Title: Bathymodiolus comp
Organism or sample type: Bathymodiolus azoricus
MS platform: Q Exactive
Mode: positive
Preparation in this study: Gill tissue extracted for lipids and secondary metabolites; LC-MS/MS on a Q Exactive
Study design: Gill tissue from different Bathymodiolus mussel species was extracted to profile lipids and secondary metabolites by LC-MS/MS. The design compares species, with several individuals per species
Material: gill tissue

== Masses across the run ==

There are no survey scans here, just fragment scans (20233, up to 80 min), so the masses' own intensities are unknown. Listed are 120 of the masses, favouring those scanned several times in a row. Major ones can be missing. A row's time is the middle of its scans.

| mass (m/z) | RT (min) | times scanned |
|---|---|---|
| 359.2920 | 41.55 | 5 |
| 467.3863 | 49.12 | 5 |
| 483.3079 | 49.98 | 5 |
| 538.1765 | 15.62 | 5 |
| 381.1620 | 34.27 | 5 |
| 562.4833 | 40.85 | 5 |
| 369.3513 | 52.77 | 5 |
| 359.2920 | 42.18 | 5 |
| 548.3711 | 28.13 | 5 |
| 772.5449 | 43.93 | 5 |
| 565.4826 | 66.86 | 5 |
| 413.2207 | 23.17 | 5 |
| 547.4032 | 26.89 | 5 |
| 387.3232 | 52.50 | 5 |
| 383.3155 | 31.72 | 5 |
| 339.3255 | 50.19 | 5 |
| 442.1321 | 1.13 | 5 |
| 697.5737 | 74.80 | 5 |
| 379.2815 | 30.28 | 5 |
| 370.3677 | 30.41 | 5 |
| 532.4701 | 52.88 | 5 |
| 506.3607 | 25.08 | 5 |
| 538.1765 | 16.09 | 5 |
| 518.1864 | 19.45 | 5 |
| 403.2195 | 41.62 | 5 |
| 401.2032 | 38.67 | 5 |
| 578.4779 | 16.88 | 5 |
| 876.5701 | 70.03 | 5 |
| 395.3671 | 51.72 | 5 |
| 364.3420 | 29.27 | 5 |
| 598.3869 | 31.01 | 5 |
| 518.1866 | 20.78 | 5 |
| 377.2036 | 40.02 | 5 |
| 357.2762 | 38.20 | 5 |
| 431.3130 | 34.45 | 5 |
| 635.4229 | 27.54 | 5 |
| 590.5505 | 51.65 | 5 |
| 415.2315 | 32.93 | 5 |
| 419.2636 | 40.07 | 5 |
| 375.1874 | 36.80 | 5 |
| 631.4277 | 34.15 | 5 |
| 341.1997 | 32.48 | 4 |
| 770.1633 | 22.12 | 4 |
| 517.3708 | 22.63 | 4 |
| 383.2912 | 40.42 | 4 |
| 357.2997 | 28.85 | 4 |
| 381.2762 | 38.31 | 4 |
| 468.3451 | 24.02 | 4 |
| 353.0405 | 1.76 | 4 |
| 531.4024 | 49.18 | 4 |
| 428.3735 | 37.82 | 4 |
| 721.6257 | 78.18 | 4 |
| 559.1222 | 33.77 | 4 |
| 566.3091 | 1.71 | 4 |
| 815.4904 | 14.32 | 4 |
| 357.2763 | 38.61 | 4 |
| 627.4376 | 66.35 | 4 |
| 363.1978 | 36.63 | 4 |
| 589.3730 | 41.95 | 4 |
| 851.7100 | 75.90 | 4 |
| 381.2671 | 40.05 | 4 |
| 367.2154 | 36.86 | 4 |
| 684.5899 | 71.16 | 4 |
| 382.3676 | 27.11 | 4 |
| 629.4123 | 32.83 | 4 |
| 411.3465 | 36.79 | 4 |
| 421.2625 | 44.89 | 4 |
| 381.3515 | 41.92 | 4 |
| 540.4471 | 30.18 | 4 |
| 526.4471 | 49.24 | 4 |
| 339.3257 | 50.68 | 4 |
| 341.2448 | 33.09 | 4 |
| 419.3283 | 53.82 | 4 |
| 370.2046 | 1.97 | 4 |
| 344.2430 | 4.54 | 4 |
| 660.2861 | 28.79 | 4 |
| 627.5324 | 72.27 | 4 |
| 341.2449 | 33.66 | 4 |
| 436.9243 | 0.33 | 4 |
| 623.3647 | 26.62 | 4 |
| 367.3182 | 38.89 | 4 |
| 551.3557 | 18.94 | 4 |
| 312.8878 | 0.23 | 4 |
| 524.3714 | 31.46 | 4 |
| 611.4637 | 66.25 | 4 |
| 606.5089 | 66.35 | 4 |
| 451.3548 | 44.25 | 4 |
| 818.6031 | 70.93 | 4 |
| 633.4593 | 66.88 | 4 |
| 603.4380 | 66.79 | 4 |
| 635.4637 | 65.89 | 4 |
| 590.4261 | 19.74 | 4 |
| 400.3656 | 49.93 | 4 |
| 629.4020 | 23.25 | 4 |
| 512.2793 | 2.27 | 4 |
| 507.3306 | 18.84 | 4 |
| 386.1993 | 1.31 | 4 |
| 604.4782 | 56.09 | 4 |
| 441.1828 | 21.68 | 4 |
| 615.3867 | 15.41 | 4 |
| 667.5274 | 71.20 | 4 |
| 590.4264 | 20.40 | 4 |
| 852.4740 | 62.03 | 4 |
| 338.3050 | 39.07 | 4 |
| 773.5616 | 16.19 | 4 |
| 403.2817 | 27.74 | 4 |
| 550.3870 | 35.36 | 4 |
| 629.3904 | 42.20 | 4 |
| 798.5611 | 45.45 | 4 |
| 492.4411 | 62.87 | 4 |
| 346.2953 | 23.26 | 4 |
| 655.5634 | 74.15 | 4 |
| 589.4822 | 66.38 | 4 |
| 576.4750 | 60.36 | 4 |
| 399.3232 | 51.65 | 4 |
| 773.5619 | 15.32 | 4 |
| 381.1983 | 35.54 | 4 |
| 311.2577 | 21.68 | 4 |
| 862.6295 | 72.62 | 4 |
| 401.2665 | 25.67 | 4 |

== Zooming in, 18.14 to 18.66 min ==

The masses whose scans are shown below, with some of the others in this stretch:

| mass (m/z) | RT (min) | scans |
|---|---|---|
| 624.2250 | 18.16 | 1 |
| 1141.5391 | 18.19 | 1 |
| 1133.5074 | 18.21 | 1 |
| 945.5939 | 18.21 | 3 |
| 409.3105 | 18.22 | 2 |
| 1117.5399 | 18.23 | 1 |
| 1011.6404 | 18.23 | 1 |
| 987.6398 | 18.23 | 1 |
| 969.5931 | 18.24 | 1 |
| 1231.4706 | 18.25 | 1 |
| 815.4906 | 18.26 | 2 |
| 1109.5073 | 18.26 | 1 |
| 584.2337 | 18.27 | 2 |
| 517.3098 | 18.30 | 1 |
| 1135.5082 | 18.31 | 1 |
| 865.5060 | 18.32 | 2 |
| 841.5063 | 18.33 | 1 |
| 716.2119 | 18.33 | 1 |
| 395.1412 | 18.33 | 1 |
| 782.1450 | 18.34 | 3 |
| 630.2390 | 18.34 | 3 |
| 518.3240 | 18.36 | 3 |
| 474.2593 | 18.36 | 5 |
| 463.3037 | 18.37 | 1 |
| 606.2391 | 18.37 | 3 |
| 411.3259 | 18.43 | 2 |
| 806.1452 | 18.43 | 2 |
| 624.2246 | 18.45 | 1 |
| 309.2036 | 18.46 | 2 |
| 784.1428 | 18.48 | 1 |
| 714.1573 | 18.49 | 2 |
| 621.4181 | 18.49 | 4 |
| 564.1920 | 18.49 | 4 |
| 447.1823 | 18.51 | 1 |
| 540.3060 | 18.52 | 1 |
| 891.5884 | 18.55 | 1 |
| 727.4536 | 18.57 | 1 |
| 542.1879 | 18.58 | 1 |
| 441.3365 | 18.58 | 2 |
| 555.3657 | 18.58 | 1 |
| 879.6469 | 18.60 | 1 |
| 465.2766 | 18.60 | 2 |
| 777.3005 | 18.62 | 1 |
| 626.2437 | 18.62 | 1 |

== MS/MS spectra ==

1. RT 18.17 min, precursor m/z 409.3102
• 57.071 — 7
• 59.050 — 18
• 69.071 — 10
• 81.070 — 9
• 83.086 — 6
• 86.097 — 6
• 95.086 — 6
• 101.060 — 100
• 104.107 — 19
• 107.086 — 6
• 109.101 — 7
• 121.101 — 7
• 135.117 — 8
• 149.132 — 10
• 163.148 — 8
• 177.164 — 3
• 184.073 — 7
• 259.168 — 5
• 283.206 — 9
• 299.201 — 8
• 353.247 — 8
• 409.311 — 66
Best ion formula, uncertain: C28H41O2+.
Peaks:
57.071: C4H9+
59.050: C3H7O+
69.071: C5H9+
81.070: C6H9+
83.086: C6H11+
95.086: C7H11+
101.060: C5H9O2+
107.086: C8H11+
109.101: C8H13+
121.101: C9H13+
135.117: C10H15+
149.132: C11H17+
163.148: C12H19+
283.206: C20H27O+
299.201: C20H27O2+
409.311: C28H41O2+ (precursor)

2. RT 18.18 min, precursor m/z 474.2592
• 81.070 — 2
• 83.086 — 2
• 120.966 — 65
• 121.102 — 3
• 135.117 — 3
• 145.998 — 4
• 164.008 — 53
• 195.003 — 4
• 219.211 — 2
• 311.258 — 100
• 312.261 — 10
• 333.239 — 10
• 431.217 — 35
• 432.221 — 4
Ion C21H42NNaO7P+, likely [M+Na]+ of C21H42NO7P; structure open. Class: Glycerophospholipids.
Peaks:
145.998: C2H6NNaO3P+
164.008: C2H8NNaO4P+
195.003: C3H9NaO6P+
311.258: C19H35O3+
431.217: C19H37NaO7P+ (C2H5N lost)

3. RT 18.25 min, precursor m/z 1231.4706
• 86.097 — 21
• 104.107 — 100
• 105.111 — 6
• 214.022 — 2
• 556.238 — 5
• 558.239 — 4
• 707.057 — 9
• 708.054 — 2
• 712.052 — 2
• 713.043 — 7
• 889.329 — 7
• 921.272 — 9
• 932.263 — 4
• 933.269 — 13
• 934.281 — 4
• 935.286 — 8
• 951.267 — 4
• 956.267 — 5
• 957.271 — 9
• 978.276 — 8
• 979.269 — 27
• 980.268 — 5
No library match. Formula: undetermined. Fragments with one fitting formula: 104.107 C5H14NO+, 86.097 C5H12N+. Often a marker: 104.107 (choline); isomers are possible.

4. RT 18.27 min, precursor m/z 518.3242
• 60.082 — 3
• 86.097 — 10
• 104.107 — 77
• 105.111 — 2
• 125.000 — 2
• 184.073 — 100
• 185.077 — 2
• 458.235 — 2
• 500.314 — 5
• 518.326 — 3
[M+H]+ of LPC 18:3, C26H48NO7P (rule-based lipid annotation).
Peaks:
86.097: C5H12N+
104.107: C5H14NO+
184.073: C5H15NO4P+
500.314: C26H47NO6P+ (H2O lost)
518.326: C26H49NO7P+ (precursor)

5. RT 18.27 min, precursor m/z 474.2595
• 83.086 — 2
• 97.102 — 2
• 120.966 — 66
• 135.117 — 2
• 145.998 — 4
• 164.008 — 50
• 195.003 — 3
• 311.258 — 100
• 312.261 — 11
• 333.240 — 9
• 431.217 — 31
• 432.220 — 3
Ion C21H42NNaO7P+, likely [M+Na]+ of C21H42NO7P; structure open. Class: Glycerophospholipids.
Peaks:
145.998: C2H6NNaO3P+
164.008: C2H8NNaO4P+
311.258: C19H35O3+
333.240: C19H34NaO3+
431.217: C19H37NaO7P+ (C2H5N lost)

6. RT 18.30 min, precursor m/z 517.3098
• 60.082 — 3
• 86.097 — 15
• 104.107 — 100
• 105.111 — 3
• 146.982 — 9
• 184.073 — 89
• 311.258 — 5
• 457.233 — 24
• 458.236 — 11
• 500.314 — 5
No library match. Formula: undetermined. Fragments with one fitting formula: 104.107 C5H14NO+, 86.097 C5H12N+. Often a marker: 104.107 (choline); isomers are possible.

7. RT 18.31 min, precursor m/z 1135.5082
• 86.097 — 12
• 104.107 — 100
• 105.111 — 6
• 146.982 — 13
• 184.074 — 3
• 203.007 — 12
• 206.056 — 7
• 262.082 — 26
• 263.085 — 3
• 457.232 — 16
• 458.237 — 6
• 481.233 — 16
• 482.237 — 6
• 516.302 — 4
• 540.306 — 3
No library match. Formula: undetermined. Fragments with one fitting formula: 104.107 C5H14NO+, 86.097 C5H12N+. Often a marker: 104.107 (choline); isomers are possible.

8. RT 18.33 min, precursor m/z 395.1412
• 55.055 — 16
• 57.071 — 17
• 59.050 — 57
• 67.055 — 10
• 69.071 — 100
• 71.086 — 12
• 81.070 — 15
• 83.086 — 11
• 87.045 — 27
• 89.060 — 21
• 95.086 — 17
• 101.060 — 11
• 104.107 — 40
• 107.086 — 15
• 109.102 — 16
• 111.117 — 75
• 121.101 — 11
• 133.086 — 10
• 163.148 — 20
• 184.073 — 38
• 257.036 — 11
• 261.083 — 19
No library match. Formula: undetermined. Fragments with one fitting formula: 133.086 C6H13O3+, 121.101 C9H13+, 111.117 C8H15+, 109.102 C8H13+, 107.086 C8H11+, 104.107 C5H14NO+, 101.060 C5H9O2+, 95.086 C7H11+, 89.060 C4H9O2+, 87.045 C4H7O2+, 83.086 C6H11+, 81.070 C6H9+, 71.086 C5H11+, 69.071 C5H9+, 67.055 C5H7+. Often a marker: 104.107 (choline), 89.060 (polyethylene glycol unit); isomers are possible.

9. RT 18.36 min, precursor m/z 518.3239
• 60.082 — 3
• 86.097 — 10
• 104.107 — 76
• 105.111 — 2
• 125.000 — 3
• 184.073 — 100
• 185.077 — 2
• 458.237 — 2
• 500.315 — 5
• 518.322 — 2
LPC 18:3, C26H48NO7P, [M+H]+; lysophosphatidylcholine by its class-specific fragments. Double-bond position and branching are not determined.
Peaks:
86.097: C5H12N+
104.107: C5H14NO+
184.073: C5H15NO4P+
500.315: C26H47NO6P+ (H2O lost)
518.322: C26H49NO7P+ (precursor)

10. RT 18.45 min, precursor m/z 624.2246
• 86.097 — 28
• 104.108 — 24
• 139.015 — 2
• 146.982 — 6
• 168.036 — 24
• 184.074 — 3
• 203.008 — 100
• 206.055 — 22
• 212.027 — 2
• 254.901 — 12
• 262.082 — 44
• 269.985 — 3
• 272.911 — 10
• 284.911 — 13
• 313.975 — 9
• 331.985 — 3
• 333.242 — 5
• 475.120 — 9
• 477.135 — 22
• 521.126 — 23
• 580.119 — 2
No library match. Formula: undetermined. Fragments with one fitting formula: 104.108 C5H14NO+, 86.097 C5H12N+. Often a marker: 104.108 (choline); isomers are possible.

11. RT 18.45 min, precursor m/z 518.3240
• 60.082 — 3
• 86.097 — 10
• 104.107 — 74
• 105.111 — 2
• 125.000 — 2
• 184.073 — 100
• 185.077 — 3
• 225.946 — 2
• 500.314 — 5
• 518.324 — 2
LPC 18:3, C26H48NO7P, [M+H]+; lysophosphatidylcholine by its class-specific fragments.
Peaks:
86.097: C5H12N+
104.107: C5H14NO+
184.073: C5H15NO4P+
500.314: C26H47NO6P+ (H2O lost)
518.324: C26H49NO7P+ (precursor)

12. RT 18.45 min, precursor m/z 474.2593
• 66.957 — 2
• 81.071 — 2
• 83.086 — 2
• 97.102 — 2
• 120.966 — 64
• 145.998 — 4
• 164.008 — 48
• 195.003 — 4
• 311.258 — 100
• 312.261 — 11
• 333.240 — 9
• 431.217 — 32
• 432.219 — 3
Ion C21H42NNaO7P+, likely [M+Na]+ of C21H42NO7P; structure open. Class: Glycerophospholipids.
Peaks:
164.008: C2H8NNaO4P+
311.258: C19H35O3+
333.240: C19H34NaO3+
431.217: C19H37NaO7P+ (C2H5N lost)

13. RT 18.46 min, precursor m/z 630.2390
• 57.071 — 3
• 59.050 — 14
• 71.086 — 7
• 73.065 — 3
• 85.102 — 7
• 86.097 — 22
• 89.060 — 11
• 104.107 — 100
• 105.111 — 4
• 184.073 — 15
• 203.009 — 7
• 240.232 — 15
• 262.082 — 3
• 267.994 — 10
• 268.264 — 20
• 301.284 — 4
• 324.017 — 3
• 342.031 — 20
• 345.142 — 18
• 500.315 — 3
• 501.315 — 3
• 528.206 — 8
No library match. Formula: undetermined. Fragments with one fitting formula: 104.107 C5H14NO+, 89.060 C4H9O2+, 86.097 C5H12N+, 85.102 C6H13+, 71.086 C5H11+. Often a marker: 104.107 (choline); isomers are possible.

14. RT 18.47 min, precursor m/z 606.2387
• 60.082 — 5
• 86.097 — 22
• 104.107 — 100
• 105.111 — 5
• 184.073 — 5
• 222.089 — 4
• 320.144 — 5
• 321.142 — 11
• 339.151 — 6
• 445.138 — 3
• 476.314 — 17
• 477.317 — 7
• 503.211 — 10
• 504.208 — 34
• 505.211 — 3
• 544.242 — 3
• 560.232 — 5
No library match. Formula: undetermined. Fragments with one fitting formula: 104.107 C5H14NO+, 86.097 C5H12N+. Often a marker: 104.107 (choline); isomers are possible.

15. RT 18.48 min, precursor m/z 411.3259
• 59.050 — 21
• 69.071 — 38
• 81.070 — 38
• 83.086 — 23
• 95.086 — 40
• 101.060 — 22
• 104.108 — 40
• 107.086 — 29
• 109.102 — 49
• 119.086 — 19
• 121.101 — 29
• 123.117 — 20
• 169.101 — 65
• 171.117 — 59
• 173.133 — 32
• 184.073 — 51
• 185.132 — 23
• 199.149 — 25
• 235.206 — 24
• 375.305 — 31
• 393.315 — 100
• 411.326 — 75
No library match. Formula: undetermined. Fragments with one fitting formula: 173.133 C13H17+, 171.117 C13H15+, 169.101 C13H13+, 123.117 C9H15+, 121.101 C9H13+, 119.086 C9H11+, 109.102 C8H13+, 107.086 C8H11+, 104.108 C5H14NO+, 101.060 C5H9O2+, 95.086 C7H11+, 83.086 C6H11+, 81.070 C6H9+, 69.071 C5H9+. Often a marker: 104.108 (choline); isomers are possible.

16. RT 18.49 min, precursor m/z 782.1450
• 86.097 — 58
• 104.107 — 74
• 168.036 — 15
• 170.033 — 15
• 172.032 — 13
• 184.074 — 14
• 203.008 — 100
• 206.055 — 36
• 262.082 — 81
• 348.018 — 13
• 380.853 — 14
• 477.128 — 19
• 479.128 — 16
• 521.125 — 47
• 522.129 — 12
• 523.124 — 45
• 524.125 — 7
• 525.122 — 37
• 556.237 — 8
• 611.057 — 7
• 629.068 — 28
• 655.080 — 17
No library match. Formula: undetermined. Fragments with one fitting formula: 104.107 C5H14NO+, 86.097 C5H12N+. Often a marker: 104.107 (choline); isomers are possible.

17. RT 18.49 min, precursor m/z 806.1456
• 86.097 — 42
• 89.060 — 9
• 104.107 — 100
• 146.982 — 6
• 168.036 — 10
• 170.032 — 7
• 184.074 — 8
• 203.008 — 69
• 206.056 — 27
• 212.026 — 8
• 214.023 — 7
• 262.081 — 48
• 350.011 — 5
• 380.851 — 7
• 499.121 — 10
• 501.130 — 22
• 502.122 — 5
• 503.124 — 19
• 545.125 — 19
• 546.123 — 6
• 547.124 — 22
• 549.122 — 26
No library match. Formula: undetermined. Fragments with one fitting formula: 104.107 C5H14NO+, 89.060 C4H9O2+, 86.097 C5H12N+. Often a marker: 104.107 (choline); isomers are possible.

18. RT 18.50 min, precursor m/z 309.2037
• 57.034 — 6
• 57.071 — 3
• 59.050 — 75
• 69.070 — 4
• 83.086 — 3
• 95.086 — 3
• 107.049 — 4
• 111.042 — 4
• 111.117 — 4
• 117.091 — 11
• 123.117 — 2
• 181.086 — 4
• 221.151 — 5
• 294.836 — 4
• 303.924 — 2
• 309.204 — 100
[M+Na]+ of C16H30O4; best candidate, uncertain: 2,2,4-Trimethyl-1,3-pentadienol diisobutyrate, CC(C)C(=O)OCC(C)(C)C(OC(=O)C(C)C)C(C)C.
Chance of each structure for C16H30O4 [M+Na]+:
2,2,4-Trimethyl-1,3-pentadienol diisobutyrate, CC(C)C(=O)OCC(C)(C)C(OC(=O)C(C)C)C(C)C (51%)
none of these (49%)
Peaks:
57.034: C3H5O+
57.071: C4H9+
59.050: C3H7O+
69.070: C5H9+
107.049: C7H7O+
111.042: C4H8NaO2+
111.117: C8H15+
117.091: C6H13O2+
221.151: C12H22NaO2+ (C4H8O2 lost)
309.204: C16H30NaO4+ (precursor)

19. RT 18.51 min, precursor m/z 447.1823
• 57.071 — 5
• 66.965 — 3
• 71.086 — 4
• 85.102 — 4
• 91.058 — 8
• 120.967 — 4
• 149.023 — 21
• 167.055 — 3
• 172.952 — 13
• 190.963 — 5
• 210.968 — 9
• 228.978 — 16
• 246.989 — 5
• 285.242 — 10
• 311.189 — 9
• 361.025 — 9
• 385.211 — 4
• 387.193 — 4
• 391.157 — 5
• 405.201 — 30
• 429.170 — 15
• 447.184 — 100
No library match. Formula: undetermined. Fragments with one fitting formula: 85.102 C6H13+, 71.086 C5H11+, 57.071 C4H9+.

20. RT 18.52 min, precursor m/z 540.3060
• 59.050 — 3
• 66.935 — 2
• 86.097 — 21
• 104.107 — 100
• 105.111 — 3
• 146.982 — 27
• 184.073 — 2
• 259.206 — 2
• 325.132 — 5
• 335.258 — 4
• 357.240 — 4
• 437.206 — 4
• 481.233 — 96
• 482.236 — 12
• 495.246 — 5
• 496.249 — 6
Ion C26H48NNaO7P+, likely [M+Na]+ of C26H48NO7P; structure open. Class: Glycerophospholipids.
Peaks:
86.097: C5H12N+
104.107: C5H14NO+
146.982: C2H5NaO4P+
481.233: C23H39NaO7P+ (C3H9N lost)

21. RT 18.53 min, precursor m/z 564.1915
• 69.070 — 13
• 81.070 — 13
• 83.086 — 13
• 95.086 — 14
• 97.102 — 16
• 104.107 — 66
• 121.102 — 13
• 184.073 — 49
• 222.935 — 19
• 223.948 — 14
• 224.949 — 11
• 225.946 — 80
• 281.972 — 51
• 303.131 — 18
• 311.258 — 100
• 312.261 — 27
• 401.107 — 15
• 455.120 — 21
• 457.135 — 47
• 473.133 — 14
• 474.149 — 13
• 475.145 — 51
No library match. Formula: undetermined. Fragments with one fitting formula: 121.102 C9H13+, 104.107 C5H14NO+, 97.102 C7H13+, 95.086 C7H11+, 83.086 C6H11+, 81.070 C6H9+, 69.070 C5H9+. Often a marker: 104.107 (choline); isomers are possible.

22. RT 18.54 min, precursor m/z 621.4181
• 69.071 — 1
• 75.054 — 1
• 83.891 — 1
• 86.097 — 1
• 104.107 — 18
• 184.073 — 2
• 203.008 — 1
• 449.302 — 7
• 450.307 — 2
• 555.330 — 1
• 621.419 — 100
The ion is C30H62NaO11+. This ion alone may not settle the call.

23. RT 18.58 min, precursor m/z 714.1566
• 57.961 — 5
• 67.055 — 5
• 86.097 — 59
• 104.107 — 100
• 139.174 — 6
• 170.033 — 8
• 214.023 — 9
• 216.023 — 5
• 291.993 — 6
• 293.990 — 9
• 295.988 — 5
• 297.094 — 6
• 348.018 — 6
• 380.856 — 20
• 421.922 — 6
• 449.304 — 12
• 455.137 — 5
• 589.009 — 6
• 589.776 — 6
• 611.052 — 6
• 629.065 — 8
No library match. Formula: undetermined. Fragments with one fitting formula: 104.107 C5H14NO+, 86.097 C5H12N+, 67.055 C5H7+. Often a marker: 104.107 (choline), 86.097 (leucine or isoleucine immonium); isomers are possible.

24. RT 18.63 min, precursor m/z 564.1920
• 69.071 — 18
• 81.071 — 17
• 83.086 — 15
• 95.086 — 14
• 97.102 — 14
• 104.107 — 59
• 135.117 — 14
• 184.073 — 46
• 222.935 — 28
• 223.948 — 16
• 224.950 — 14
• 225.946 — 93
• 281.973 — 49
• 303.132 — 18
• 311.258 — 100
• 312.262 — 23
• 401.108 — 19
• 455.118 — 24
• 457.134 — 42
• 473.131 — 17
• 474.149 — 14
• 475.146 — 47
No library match. Formula: undetermined. Neutral losses: C3H9NO2 to 473.131. Fragments with one fitting formula: 135.117 C10H15+, 104.107 C5H14NO+, 97.102 C7H13+, 95.086 C7H11+, 83.086 C6H11+, 81.071 C6H9+, 69.071 C5H9+. Often a marker: 104.107 (choline); isomers are possible.

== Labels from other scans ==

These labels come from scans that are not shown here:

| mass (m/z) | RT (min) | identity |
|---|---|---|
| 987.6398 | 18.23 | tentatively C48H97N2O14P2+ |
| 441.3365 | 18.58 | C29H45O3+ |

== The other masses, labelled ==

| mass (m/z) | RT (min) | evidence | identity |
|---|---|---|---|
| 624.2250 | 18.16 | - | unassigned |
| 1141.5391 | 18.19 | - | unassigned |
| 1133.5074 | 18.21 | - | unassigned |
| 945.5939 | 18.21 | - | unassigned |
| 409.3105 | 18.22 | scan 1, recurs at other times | tentatively C28H41O2+ (perhaps background, or a peak's tail) |
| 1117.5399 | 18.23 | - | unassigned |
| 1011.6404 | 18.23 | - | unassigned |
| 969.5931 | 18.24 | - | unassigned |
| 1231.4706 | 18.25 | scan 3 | unassigned |
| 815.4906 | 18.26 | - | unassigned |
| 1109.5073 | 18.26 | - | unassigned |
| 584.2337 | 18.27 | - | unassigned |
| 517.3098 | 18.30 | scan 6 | unassigned |
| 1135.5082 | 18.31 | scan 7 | unassigned |
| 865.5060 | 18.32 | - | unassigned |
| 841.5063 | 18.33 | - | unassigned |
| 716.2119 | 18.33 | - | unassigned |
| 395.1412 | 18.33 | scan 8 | unassigned |
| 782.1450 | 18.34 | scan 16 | unassigned |
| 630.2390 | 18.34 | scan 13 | unassigned |
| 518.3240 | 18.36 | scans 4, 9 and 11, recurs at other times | LPC 18:3, C26H48NO7P [M+H]+ (perhaps background, or a peak's tail) |
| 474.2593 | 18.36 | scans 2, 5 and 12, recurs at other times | probably C21H42NO7P [M+Na]+ (perhaps background, or a peak's tail) |
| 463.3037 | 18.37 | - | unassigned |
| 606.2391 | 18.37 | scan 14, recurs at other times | unassigned (perhaps background, or a peak's tail) |
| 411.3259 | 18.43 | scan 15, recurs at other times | unassigned (perhaps background, or a peak's tail) |
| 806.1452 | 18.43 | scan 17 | unassigned |
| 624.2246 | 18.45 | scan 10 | unassigned |
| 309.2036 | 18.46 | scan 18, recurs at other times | tentatively 2,2,4-Trimethyl-1,3-pentadienol diisobutyrate, C16H30O4 [M+Na]+, usually a lab contaminant (perhaps background, or a peak's tail) |
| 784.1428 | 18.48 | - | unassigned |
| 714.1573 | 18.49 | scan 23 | unassigned |
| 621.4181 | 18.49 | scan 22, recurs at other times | probably C30H62NaO11+ (perhaps background, or a peak's tail) |
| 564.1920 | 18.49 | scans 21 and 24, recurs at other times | unassigned (perhaps background, or a peak's tail) |
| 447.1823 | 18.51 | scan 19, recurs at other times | unassigned (perhaps background, or a peak's tail) |
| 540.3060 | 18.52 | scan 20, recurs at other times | probably C26H48NO7P [M+Na]+ (perhaps background, or a peak's tail) |
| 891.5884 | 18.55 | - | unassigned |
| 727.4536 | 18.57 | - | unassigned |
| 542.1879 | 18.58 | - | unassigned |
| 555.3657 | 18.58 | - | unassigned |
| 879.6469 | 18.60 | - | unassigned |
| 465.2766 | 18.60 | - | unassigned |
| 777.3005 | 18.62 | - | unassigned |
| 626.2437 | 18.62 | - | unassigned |